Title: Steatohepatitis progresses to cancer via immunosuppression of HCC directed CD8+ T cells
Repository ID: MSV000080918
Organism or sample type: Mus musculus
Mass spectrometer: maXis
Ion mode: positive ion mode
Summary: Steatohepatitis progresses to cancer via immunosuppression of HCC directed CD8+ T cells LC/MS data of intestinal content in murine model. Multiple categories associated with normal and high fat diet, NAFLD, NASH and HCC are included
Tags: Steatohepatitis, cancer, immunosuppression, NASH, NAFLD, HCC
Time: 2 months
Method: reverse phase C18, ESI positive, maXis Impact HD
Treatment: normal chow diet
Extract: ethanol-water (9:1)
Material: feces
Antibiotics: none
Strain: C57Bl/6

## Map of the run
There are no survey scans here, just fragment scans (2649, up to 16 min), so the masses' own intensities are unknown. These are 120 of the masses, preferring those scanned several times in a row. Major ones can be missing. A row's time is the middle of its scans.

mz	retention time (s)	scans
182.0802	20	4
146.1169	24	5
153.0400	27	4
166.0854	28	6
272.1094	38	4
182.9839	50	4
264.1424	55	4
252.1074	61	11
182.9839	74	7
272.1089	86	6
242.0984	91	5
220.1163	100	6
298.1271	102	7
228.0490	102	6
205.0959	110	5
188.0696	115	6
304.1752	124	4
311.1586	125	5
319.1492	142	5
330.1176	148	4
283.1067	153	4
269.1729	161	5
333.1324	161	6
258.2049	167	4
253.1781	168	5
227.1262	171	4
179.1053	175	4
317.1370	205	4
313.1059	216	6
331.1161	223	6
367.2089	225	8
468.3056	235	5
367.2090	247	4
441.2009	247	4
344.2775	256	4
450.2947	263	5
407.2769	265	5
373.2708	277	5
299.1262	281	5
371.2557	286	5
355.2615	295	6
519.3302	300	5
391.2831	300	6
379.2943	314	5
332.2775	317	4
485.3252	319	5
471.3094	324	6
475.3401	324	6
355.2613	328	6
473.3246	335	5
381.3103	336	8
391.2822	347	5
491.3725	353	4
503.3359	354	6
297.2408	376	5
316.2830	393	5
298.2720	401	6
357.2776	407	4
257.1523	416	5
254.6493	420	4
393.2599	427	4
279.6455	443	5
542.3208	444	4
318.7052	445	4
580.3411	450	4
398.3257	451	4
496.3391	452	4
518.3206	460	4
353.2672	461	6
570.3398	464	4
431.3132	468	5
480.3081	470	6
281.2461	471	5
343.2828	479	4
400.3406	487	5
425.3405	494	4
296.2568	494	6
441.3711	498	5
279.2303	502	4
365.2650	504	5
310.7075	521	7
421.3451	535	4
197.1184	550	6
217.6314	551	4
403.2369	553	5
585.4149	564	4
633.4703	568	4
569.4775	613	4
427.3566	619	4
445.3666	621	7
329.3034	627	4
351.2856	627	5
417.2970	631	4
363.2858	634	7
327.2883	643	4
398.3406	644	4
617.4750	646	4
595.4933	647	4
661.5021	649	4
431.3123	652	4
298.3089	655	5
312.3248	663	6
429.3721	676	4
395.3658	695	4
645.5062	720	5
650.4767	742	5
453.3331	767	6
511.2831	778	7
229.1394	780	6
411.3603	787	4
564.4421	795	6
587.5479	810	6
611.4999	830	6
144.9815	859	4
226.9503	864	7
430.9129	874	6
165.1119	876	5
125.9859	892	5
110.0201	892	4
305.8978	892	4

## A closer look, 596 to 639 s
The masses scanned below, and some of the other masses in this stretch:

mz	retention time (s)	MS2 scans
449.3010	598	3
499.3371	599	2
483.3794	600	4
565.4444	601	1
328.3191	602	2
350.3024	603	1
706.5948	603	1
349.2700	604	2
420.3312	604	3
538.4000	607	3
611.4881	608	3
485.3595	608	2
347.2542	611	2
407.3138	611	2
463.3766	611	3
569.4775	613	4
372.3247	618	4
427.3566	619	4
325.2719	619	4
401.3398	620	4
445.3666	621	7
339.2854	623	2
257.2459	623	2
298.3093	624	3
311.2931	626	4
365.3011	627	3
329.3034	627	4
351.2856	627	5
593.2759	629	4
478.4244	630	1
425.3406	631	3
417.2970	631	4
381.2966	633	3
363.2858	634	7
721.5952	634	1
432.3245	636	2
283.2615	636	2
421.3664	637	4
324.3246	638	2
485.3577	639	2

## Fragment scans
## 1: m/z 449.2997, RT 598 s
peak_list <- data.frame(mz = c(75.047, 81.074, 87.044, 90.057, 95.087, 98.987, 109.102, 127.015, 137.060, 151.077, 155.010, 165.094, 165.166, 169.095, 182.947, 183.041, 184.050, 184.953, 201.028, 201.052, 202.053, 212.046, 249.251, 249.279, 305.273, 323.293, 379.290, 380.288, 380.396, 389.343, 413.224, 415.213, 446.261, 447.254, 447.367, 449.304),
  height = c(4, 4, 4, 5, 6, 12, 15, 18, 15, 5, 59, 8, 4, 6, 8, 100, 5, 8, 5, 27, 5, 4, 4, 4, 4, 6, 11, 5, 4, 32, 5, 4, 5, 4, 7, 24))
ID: A weak lead: LPA O-20:2, C23H45O6P, [M+H]+. This scan alone may not settle the call. Estimated probability 0.53.
Peak formulas, by exact mass: 449.304: C23H46O6P+ precursor; 323.293: C21H39O2+ (C2H7O4P lost); 183.041: C5H12O5P+; 155.010: C3H8O5P+; 137.060: C8H9O2+; 127.015: C2H8O4P+; 109.102: C8H13+; 87.044: C4H7O2+

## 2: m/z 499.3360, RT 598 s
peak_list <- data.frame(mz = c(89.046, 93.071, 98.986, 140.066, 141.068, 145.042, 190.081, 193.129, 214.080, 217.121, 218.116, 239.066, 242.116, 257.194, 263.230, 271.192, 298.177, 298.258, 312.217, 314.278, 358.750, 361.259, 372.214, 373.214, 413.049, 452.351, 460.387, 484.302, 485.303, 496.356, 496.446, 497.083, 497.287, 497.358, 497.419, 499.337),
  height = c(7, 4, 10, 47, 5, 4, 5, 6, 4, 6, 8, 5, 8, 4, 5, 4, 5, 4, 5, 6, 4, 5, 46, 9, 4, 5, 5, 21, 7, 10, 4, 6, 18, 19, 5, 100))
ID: Best ion formula, uncertain: C29H48NaO5+. Another ion of the same compound would help confirm this.

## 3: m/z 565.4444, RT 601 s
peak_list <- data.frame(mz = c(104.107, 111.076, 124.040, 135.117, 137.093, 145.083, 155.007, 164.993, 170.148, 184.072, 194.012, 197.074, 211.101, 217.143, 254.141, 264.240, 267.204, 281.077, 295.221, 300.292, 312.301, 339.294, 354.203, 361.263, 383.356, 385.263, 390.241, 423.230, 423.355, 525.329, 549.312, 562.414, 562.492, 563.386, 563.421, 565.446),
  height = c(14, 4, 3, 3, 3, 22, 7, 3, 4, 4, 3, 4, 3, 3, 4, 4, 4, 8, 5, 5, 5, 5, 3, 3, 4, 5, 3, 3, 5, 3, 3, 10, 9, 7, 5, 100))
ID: Fragments with one fitting formula: 135.117 C10H15+, 104.107 C5H14NO+. Possible markers: 104.107 (choline).

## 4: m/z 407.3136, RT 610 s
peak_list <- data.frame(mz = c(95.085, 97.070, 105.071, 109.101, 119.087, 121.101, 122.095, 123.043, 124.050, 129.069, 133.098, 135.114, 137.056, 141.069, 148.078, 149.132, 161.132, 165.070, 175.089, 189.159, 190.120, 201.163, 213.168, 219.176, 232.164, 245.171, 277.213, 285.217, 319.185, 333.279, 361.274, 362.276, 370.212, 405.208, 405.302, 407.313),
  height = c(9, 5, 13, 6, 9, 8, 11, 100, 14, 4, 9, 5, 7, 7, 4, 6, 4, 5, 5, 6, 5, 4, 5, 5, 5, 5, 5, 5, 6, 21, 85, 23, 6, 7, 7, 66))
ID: C25H43O4+; most likely C25H42O4 as [M+H]+. No structure assigned. Estimated probability 0.91.
Peak formulas, by exact mass: 407.313: C25H43O4+ precursor; 361.274: C23H37O3+ (C2H6O lost); 333.279: C22H37O2+ (C3H6O2 lost); 277.213: C18H29O2+ (C7H14O2 lost); 245.171: C13H25O4+ (C12H18 lost); 201.163: C15H21+; 165.070: C13H9+; 161.132: C12H17+; 149.132: C11H17+; 141.069: C11H9+; 129.069: C10H9+; 123.043: C7H7O2+; 121.101: C9H13+; 109.101: C8H13+; 105.071: C8H9+; 95.085: C7H11+

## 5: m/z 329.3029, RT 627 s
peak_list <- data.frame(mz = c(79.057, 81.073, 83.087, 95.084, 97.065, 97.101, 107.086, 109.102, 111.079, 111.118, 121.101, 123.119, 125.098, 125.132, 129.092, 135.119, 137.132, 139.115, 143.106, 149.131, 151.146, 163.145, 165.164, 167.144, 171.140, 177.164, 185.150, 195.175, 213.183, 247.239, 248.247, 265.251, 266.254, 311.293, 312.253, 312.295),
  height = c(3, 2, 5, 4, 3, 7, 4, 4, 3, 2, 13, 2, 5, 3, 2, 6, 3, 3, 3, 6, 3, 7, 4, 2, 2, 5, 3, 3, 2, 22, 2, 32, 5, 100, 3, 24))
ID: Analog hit: MG 18:1 | [M+H]+ | delta -27.9949 | -CO. So [M+H]+ of C20H40O3. The link is tentative.
Peak formulas, by exact mass: 311.293: C20H39O2+ (H2O lost); 265.251: C18H33O+; 247.239: C18H31+; 213.183: C13H25O2+ (C7H16O lost); 177.164: C13H21+; 165.164: C12H21+; 151.146: C11H19+; 149.131: C11H17+; 143.106: C8H15O2+ (C12H26O lost); 137.132: C10H17+; 125.132: C9H17+; 121.101: C9H13+; 111.079: C7H11O+; 109.102: C8H13+; 107.086: C8H11+; 97.101: C7H13+; 97.065: C6H9O+; 95.084: C7H11+

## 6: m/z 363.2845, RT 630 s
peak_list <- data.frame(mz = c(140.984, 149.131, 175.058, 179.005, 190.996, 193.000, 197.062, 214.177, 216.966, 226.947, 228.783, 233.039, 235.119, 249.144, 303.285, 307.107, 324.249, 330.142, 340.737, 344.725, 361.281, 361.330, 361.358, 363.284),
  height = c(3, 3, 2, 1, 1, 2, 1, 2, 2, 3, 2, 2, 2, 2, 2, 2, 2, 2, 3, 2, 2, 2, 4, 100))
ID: The ion is C21H40NaO3+. Another ion of the same compound would help confirm this.

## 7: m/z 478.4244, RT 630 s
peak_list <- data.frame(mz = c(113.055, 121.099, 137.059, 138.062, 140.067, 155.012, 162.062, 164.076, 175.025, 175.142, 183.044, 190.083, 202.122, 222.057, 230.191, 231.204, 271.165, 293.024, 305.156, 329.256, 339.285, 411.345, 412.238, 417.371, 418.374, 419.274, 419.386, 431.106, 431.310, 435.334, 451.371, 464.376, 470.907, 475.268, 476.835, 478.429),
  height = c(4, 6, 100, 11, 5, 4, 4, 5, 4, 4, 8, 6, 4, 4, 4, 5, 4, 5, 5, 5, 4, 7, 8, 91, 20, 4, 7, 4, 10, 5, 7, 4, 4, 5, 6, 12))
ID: Best ion formula, uncertain: C30H56NO3+. Another ion of the same compound would help confirm this. Estimated probability 0.51.
Peak formulas, by exact mass: 419.386: C28H51O2+ (C2H5NO lost); 417.371: C28H49O2+ (C2H7NO lost); 339.285: C21H39O3+ (C9H17N lost); 202.122: C13H16NO+; 137.059: C8H9O2+

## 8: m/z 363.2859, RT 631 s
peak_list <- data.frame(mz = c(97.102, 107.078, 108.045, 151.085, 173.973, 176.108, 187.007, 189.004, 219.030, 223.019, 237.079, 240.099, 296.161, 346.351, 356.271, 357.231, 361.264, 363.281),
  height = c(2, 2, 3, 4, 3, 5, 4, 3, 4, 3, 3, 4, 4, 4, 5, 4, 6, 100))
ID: Best ion formula, uncertain: C21H40NaO3+. Another ion of the same compound would help confirm this.

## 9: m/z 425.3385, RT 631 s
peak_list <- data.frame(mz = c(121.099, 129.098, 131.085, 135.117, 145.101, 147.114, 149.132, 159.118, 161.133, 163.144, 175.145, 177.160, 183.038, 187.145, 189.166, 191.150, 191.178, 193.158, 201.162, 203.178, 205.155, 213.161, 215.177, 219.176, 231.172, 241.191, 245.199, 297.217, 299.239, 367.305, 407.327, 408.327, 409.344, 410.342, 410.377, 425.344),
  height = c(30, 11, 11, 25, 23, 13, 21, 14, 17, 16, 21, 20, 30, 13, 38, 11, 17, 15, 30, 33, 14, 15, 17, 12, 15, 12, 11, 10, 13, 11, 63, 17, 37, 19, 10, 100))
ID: Losses from the precursor: H2O to 407.327. Fragments with one fitting formula: 149.132 C11H17+, 145.101 C11H13+, 135.117 C10H15+, 131.085 C10H11+.

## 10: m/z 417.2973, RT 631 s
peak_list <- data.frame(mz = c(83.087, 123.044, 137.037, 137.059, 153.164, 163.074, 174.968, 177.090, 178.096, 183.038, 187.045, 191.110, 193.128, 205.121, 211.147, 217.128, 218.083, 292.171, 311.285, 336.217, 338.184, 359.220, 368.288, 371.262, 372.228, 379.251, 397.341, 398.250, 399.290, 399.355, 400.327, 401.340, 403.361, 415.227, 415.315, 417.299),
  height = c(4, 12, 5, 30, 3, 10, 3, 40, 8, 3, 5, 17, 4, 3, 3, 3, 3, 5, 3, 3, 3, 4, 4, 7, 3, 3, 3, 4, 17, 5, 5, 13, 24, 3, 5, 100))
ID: Best ion formula, uncertain: C26H41O4+. Estimated probability 0.63.
Peak formulas, by exact mass: 417.299: C26H41O4+ precursor; 399.290: C26H39O3+ (H2O lost); 359.220: C22H31O4+ (C4H10 lost); 211.147: C16H19+; 205.121: C13H17O2+; 177.090: C11H13O2+; 163.074: C10H11O2+; 153.164: C11H21+; 137.059: C8H9O2+; 123.044: C7H7O2+

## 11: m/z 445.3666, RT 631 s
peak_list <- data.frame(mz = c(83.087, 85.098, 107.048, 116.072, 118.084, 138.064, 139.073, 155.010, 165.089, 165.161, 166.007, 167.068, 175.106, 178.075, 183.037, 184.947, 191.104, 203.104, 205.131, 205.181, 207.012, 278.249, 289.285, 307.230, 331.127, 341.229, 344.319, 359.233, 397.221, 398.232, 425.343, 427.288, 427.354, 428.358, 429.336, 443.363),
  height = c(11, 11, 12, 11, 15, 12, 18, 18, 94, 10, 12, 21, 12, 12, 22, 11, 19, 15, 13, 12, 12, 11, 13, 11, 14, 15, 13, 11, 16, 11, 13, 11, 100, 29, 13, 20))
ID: Best ion formula, uncertain: C29H49O3+.

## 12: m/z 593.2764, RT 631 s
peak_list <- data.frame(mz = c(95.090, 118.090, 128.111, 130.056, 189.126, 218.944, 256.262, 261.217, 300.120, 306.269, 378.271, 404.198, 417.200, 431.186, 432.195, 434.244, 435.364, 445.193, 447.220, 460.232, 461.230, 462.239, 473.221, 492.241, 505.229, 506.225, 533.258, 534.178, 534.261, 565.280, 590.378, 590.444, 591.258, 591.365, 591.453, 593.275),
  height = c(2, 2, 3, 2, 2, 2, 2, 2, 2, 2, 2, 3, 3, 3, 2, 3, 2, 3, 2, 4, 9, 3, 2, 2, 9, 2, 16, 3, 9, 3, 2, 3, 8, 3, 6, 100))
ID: Best ion formula, uncertain: C35H37N4O5+. This scan alone may not settle the call.

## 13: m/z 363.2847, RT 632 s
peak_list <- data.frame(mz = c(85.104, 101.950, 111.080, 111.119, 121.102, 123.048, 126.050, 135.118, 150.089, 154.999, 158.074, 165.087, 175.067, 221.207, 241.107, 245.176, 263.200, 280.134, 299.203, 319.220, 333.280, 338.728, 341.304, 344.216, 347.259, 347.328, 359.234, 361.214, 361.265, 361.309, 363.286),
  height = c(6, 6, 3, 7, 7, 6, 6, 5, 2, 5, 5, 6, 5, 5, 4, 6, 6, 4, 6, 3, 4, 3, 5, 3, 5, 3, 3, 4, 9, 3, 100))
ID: Best ion formula, uncertain: C21H40NaO3+. Another ion of the same compound would help confirm this.

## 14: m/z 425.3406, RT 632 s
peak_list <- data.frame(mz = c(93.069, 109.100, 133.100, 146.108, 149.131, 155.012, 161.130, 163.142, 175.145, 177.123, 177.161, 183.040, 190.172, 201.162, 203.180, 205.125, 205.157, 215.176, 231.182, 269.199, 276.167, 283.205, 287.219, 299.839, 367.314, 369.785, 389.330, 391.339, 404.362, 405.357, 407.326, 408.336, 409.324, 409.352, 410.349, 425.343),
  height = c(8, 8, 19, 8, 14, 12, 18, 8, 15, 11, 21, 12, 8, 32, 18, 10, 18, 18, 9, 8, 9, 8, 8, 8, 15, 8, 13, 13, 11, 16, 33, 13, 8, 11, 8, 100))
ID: Best ion formula, uncertain: C29H45O2+.

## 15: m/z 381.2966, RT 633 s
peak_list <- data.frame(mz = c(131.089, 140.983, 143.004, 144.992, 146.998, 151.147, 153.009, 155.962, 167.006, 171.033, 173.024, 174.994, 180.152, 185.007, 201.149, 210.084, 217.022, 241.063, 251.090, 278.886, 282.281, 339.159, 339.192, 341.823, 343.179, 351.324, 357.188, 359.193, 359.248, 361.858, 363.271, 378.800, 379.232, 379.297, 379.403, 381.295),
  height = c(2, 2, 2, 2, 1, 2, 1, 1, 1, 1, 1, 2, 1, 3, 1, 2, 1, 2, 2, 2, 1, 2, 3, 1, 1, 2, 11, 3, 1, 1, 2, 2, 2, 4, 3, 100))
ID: Best ion formula, uncertain: C21H42NaO4+. This scan alone may not settle the call.

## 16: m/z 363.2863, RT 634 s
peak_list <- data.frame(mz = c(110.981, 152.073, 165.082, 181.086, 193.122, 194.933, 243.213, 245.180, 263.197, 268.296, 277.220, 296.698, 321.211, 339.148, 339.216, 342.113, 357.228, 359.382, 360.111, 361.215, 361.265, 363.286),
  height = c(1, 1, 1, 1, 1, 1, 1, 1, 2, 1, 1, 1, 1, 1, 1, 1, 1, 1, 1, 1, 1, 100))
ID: Best ion formula, uncertain: C21H40NaO3+. Another ion of the same compound would help confirm this.

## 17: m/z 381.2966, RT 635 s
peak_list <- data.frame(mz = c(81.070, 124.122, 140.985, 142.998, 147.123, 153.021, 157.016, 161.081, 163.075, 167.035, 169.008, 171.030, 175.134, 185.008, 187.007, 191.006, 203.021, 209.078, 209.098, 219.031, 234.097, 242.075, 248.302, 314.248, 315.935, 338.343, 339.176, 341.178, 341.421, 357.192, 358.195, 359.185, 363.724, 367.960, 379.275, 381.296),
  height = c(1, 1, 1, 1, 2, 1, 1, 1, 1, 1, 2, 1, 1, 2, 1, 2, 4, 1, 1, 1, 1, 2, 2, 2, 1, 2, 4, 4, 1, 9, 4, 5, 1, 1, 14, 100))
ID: Best ion formula, uncertain: C21H42NaO4+. This scan alone may not settle the call.

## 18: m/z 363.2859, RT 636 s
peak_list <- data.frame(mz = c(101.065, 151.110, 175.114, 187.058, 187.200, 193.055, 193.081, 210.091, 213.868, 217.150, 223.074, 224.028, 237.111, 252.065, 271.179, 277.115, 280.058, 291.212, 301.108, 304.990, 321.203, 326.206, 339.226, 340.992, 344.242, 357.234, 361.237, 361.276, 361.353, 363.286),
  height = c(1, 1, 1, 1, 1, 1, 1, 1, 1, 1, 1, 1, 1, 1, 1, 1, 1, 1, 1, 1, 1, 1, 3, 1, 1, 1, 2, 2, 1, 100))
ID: Best ion formula, uncertain: C21H40NaO3+. Another ion of the same compound would help confirm this.

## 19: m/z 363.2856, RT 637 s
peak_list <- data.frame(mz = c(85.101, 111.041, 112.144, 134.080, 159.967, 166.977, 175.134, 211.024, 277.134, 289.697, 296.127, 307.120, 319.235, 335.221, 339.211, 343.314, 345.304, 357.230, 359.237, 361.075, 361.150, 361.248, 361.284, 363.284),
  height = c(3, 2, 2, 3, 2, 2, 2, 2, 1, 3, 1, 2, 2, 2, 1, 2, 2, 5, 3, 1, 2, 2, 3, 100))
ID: The ion is C21H40NaO3+. Another ion of the same compound would help confirm this.

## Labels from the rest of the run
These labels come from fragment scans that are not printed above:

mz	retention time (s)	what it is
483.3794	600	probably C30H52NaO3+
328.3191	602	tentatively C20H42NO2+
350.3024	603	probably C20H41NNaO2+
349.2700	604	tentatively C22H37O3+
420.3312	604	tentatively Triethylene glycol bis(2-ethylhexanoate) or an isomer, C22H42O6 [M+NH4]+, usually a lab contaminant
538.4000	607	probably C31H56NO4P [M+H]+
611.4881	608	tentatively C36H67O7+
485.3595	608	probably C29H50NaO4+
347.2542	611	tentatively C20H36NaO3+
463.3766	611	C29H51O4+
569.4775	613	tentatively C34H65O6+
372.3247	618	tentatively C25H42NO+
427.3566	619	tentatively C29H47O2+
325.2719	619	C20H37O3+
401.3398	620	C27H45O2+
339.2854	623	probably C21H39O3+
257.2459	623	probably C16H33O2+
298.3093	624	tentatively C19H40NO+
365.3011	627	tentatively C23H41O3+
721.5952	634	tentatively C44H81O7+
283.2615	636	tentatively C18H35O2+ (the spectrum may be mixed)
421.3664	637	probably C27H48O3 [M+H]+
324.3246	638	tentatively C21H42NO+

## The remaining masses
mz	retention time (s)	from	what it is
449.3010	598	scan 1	tentatively LPA O-20:2, C23H45O6P [M+H]+
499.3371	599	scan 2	tentatively C29H48NaO5+
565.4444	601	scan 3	unknown
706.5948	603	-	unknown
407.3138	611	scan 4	probably C25H42O4 [M+H]+
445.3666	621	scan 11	tentatively C29H49O3+
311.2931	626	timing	probably [M+H-H2O]+ of the molecule that gives 329.3034 (C20H40O3)
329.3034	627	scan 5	probably C20H40O3 [M+H]+
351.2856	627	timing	probably [M+Na]+ of the molecule that gives 329.3034 (C20H40O3)
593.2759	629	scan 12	tentatively C35H37N4O5+
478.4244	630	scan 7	tentatively C30H56NO3+
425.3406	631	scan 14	tentatively C29H45O2+
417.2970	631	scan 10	tentatively C26H41O4+
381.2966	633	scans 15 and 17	tentatively C21H42NaO4+
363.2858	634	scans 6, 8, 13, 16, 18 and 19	probably C21H40NaO3+
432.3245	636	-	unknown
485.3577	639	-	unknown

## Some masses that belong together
- At 627 s, 3 masses probably come from one molecule, C20H40O3: 329.3034 [M+H]+, 351.2856 [M+Na]+ and 311.2931 [M+H-H2O]+.